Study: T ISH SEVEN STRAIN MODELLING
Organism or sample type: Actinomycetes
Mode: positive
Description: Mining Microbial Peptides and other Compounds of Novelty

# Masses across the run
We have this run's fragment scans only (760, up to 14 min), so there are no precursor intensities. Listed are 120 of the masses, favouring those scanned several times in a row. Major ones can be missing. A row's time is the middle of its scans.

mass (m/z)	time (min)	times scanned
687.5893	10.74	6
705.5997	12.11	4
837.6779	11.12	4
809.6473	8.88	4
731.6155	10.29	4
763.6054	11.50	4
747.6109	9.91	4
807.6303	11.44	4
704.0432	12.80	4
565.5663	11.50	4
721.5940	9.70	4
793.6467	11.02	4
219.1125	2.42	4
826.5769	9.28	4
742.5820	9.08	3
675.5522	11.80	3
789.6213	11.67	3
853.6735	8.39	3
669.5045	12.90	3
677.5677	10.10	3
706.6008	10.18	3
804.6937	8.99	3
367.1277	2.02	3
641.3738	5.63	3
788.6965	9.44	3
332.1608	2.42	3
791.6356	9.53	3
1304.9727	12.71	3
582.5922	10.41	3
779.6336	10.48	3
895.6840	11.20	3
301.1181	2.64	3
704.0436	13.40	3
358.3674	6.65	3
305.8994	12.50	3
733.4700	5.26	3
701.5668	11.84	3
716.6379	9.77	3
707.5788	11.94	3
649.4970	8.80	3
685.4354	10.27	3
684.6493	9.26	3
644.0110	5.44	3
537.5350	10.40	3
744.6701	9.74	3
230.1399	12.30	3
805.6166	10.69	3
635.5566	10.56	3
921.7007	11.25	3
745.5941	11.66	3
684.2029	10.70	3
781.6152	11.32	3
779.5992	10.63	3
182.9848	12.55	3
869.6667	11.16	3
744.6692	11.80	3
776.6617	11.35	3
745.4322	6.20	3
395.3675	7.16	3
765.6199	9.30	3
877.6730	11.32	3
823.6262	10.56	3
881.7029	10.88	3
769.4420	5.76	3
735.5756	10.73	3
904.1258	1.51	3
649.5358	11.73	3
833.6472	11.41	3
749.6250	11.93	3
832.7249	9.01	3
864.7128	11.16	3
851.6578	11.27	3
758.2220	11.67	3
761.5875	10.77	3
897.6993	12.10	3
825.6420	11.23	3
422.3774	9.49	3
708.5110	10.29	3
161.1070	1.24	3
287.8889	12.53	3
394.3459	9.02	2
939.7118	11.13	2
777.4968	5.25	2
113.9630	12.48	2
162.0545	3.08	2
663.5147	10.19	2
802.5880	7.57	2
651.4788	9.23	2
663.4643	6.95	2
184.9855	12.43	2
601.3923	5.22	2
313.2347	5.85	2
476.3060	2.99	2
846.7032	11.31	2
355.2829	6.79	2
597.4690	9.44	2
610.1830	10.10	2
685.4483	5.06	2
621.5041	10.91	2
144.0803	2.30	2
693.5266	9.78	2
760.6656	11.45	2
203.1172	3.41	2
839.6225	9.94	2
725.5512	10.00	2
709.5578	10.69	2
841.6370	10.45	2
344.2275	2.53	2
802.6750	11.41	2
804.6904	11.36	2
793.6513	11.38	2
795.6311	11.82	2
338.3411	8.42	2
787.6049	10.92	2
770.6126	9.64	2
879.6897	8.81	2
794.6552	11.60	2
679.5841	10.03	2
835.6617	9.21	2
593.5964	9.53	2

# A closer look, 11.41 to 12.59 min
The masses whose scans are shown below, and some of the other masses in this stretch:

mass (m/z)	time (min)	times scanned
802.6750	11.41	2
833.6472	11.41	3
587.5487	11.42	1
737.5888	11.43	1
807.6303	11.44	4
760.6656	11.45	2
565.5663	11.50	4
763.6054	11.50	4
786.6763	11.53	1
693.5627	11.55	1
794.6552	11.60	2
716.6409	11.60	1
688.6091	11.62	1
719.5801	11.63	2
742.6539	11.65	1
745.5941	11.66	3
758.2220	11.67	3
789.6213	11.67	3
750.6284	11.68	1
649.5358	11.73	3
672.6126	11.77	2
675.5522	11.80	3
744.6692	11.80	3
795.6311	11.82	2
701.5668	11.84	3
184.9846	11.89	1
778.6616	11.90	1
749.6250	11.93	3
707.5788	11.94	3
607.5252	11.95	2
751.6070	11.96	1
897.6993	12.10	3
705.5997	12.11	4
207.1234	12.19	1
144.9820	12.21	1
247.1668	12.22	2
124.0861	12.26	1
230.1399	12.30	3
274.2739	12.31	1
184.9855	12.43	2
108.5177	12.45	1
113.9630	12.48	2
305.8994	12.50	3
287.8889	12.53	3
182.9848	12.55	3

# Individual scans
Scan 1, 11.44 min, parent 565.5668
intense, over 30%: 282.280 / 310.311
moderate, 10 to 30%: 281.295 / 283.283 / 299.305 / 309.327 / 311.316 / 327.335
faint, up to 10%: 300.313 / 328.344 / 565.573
Likely N-[2-(hexadecanoylamino)ethyl]octadecanamide, CCCCCCCCCCCCCCCCCC(=O)NCCNC(=O)CCCCCCCCCCCCCCC or a close isomer (C36H72N2O2, [M+H]+). Estimated probability 0.73.
Assigned peaks: m/z 281.295 C18H37N2+ | m/z 282.280 C18H36NO+ | m/z 299.305 C18H39N2O+ | m/z 309.327 C20H41N2+ | m/z 310.311 C20H40NO+ | m/z 327.335 C20H43N2O+

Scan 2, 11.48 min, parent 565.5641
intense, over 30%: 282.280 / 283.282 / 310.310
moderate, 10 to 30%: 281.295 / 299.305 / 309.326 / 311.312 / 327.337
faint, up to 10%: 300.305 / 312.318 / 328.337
Likely N-[2-(hexadecanoylamino)ethyl]octadecanamide, CCCCCCCCCCCCCCCCCC(=O)NCCNC(=O)CCCCCCCCCCCCCCC or a close isomer (C36H72N2O2, [M+H]+). Estimated probability 0.72.
Assigned peaks: m/z 281.295 C18H37N2+ | m/z 282.280 C18H36NO+ | m/z 299.305 C18H39N2O+ | m/z 309.326 C20H41N2+ | m/z 310.310 C20H40NO+ | m/z 327.337 C20H43N2O+

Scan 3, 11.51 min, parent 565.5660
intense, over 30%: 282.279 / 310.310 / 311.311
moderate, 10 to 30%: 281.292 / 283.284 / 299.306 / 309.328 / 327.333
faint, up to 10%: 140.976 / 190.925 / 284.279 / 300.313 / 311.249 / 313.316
Ion formula probably C36H73N2O2+. The call may need more than this one scan. Estimated probability 0.77.
Assigned peaks: m/z 281.292 C18H37N2+ | m/z 282.279 C18H36NO+ | m/z 299.306 C18H39N2O+ | m/z 310.310 C20H40NO+
Chance of each structure for C36H72N2O2 [M+H]+: N-[2-(hexadecanoylamino)ethyl]octadecanamide, CCCCCCCCCCCCCCCCCC(=O)NCCNC(=O)CCCCCCCCCCCCCCC, p=0.11 | CCCCCCCCCCCCCCCC(=O)NCCN(CC)C(=O)CCCCCCCCCCCCCCC (in silico), p=0.05 | something else, p=0.84

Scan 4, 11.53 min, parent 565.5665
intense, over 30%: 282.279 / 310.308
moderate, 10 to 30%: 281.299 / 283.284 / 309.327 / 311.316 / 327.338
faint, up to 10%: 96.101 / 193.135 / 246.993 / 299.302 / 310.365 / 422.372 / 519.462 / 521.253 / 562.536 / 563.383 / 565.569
Likely N-[2-(hexadecanoylamino)ethyl]octadecanamide, CCCCCCCCCCCCCCCCCC(=O)NCCNC(=O)CCCCCCCCCCCCCCC or a close isomer (C36H72N2O2, [M+H]+). Estimated probability 0.73. Likely class: Fatty Acyls.
Assigned peaks: m/z 282.279 C18H36NO+ | m/z 309.327 C20H41N2+ | m/z 310.308 C20H40NO+ | m/z 327.338 C20H43N2O+ | m/z 565.569 C36H73N2O2+ (precursor)

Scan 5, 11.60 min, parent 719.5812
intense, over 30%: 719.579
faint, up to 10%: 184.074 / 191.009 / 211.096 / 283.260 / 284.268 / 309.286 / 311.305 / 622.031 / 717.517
The ion is C44H79O7+. A better scan would help confirm this.

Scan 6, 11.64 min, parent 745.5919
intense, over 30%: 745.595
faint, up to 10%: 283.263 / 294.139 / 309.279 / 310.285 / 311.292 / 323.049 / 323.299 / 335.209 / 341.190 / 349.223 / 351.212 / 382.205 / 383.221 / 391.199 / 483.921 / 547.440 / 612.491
Tentative formulas, best first: C41H81N2O9+, score 0.14.

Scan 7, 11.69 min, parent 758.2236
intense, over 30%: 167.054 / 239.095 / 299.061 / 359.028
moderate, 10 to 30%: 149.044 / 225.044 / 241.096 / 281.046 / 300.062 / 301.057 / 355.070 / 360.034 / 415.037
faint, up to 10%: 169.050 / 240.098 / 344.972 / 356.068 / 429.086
Likely siloxane background ion. Estimated probability 0.95.

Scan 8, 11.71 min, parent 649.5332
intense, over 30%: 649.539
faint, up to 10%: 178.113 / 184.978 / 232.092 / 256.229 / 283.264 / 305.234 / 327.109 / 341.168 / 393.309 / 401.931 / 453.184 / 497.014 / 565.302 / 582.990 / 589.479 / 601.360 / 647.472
Ion formula probably C38H74NaO6+. This ion alone may not settle the call.

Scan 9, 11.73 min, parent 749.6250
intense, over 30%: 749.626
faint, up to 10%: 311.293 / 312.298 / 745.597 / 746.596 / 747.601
The ion is C44H86NaO7+. This ion alone may not settle the call.

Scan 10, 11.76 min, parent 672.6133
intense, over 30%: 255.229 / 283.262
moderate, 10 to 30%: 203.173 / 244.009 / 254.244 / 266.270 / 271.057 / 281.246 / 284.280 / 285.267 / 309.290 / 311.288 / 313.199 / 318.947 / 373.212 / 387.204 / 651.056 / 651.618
Ion formula probably C40H82NO6+. Some main peaks are unassigned, so the spectrum may be mixed.

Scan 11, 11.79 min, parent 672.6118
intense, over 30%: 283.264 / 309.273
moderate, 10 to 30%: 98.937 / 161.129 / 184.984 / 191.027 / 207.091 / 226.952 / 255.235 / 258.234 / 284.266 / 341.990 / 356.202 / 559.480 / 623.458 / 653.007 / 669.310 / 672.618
Ion formula probably C40H82NO6+. A better scan would help confirm this. Some main peaks are unassigned, so the spectrum may be mixed.

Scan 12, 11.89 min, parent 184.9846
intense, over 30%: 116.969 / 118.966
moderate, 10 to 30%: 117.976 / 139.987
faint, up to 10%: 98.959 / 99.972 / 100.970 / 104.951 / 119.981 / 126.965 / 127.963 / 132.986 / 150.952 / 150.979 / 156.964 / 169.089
Likely inorganic or metal-containing ion. Estimated probability 0.80.

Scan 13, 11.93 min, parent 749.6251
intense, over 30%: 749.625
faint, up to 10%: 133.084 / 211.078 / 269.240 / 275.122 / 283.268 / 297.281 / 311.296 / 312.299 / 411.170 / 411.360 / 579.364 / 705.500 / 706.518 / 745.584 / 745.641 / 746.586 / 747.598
Ion formula probably C44H86NaO7+. This ion alone may not settle the call.

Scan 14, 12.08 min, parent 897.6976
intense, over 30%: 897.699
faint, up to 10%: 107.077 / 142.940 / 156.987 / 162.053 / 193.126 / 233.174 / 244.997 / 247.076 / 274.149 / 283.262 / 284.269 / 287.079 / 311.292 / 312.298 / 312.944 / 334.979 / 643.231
The ion is C50H98NaO11+. This ion alone may not settle the call.

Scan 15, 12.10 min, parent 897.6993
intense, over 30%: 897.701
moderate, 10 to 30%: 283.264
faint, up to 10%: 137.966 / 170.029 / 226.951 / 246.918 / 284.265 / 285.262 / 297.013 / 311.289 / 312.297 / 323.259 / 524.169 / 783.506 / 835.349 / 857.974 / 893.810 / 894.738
The ion is C50H98NaO11+. This ion alone may not settle the call.

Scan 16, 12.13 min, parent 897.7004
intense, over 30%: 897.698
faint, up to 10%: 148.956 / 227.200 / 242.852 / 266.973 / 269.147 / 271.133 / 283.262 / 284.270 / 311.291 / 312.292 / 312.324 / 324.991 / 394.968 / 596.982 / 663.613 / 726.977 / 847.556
The ion is C50H98NaO11+. This ion alone may not settle the call.

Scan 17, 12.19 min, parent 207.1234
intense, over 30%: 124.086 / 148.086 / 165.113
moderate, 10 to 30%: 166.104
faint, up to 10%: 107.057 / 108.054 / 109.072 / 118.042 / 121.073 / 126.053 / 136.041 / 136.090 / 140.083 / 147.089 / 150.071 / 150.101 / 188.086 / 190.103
Ion formula probably C10H15N4O+. A better scan would help confirm this. Estimated probability 0.71.
Assigned peaks: m/z 124.086 C6H10N3+ | m/z 148.086 C8H10N3+ | m/z 150.101 C8H12N3+ | m/z 165.113 C8H13N4+

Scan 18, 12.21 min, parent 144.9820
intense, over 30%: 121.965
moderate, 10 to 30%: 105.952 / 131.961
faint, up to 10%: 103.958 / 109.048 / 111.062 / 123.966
Likely inorganic or metal-containing ion. Estimated probability 0.80.

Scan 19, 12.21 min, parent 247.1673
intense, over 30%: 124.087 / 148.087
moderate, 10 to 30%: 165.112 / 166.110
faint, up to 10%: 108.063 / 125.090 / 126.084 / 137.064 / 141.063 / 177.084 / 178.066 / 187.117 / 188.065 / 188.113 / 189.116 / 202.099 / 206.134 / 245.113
Ion formula probably C12H19N6+. This ion alone may not settle the call. Estimated probability 0.74.
Assigned peaks: m/z 124.087 C6H10N3+ | m/z 148.087 C8H10N3+ | m/z 165.112 C8H13N4+

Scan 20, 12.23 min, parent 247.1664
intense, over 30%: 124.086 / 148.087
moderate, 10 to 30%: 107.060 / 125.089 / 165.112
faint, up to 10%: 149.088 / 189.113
Ion formula probably C12H19N6+. Estimated probability 0.74.
Assigned peaks: m/z 107.060 C6H7N2+ | m/z 124.086 C6H10N3+ | m/z 148.087 C8H10N3+ | m/z 165.112 C8H13N4+

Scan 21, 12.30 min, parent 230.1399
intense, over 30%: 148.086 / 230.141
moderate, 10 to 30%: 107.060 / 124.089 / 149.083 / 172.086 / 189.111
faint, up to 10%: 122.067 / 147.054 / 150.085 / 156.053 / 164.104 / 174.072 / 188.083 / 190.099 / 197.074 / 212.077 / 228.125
Ion formula probably C12H16N5+. This ion alone may not settle the call. Estimated probability 0.71.
Assigned peaks: m/z 107.060 C6H7N2+ | m/z 148.086 C8H10N3+ | m/z 172.086 C10H10N3+ | m/z 230.141 C12H16N5+ (precursor)

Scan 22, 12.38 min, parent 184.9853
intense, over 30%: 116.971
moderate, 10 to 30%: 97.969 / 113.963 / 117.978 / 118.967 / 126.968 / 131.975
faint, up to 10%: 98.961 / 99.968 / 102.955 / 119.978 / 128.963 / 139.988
Likely inorganic or metal-containing ion. Estimated probability 0.80.

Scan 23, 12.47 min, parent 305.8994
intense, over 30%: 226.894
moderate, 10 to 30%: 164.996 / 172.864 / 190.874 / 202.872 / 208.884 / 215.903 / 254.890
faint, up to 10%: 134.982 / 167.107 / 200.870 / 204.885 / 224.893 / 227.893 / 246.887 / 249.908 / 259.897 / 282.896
Likely inorganic or metal-containing ion. A better scan would help confirm this. Estimated probability 0.78.

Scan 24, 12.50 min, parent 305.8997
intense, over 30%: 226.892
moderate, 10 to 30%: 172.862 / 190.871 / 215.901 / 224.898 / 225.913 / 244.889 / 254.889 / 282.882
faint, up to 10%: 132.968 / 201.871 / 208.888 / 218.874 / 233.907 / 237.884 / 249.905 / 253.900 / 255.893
Likely inorganic or metal-containing ion. A better scan would help confirm this. Estimated probability 0.78.

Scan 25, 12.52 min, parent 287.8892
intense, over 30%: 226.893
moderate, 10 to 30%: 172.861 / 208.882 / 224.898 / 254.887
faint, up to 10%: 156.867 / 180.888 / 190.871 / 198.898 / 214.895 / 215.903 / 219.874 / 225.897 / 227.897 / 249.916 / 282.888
Likely inorganic or metal-containing ion. Estimated probability 0.80.

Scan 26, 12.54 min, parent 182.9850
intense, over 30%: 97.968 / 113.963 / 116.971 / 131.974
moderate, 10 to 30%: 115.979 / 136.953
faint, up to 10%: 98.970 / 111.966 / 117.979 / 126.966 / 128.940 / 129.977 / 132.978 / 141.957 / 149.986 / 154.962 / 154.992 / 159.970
Likely inorganic or metal-containing ion. Estimated probability 0.80.

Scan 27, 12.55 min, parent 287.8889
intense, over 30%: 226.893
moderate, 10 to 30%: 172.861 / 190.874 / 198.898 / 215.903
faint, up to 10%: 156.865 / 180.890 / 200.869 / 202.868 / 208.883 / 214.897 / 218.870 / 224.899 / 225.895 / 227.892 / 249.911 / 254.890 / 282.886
Likely inorganic or metal-containing ion. Estimated probability 0.80.

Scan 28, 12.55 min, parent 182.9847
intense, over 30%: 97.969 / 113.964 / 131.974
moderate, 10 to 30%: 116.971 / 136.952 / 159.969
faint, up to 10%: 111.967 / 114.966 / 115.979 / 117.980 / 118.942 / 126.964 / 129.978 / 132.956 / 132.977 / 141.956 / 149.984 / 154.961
Likely inorganic or metal-containing ion. Estimated probability 0.80.

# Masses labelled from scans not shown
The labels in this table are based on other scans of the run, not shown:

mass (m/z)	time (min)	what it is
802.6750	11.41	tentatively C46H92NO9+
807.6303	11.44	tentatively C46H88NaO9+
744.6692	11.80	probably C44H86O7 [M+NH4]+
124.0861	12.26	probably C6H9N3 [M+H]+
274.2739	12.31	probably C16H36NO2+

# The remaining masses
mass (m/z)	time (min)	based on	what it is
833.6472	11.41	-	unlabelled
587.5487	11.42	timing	probably [M+Na]+ of the molecule that gives 565.5663 (likely N-[2-(hexadecanoylamino)ethyl]octadecanamide or an isomer), usually a lab contaminant
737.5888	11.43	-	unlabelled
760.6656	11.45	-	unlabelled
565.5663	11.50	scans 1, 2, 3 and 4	likely N-[2-(hexadecanoylamino)ethyl]octadecanamide or an isomer, C36H72N2O2 [M+H]+, usually a lab contaminant
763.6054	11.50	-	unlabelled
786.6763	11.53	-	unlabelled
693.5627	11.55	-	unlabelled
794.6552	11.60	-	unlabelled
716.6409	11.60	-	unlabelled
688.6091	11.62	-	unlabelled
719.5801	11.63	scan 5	probably C44H79O7+
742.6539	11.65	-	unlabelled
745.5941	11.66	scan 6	unlabelled
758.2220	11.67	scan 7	probably a siloxane background ion
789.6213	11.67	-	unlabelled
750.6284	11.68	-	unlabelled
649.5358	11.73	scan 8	tentatively C38H74NaO6+
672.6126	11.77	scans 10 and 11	tentatively C40H82NO6+ (the spectrum may be mixed)
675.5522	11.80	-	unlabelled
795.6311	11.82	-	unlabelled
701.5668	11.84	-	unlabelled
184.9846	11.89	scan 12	probably an inorganic or metal-containing ion
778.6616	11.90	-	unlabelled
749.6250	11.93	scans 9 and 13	probably C44H86NaO7+
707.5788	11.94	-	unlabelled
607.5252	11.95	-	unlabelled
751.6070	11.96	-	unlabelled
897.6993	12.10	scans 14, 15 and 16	probably C50H98NaO11+
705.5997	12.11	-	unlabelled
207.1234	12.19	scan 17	tentatively C10H15N4O+
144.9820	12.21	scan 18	probably an inorganic or metal-containing ion
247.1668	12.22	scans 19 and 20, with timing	probably [2M+H]+ of the molecule that gives 124.0861 (C6H9N3)
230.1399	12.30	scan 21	tentatively C12H16N5+
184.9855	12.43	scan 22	probably an inorganic or metal-containing ion
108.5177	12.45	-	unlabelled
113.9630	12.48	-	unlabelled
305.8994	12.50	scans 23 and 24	probably an inorganic or metal-containing ion
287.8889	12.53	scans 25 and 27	probably an inorganic or metal-containing ion
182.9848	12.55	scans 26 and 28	probably an inorganic or metal-containing ion

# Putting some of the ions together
- At 11.50 min, 2 masses probably come from one molecule, likely N-[2-(hexadecanoylamino)ethyl]octadecanamide or an isomer (C36H72N2O2), usually a lab contaminant: 565.5663 [M+H]+ and 587.5487 [M+Na]+.
- At 12.26 min, 2 masses probably come from one molecule, C6H9N3: 124.0861 [M+H]+ and 247.1668 [2M+H]+.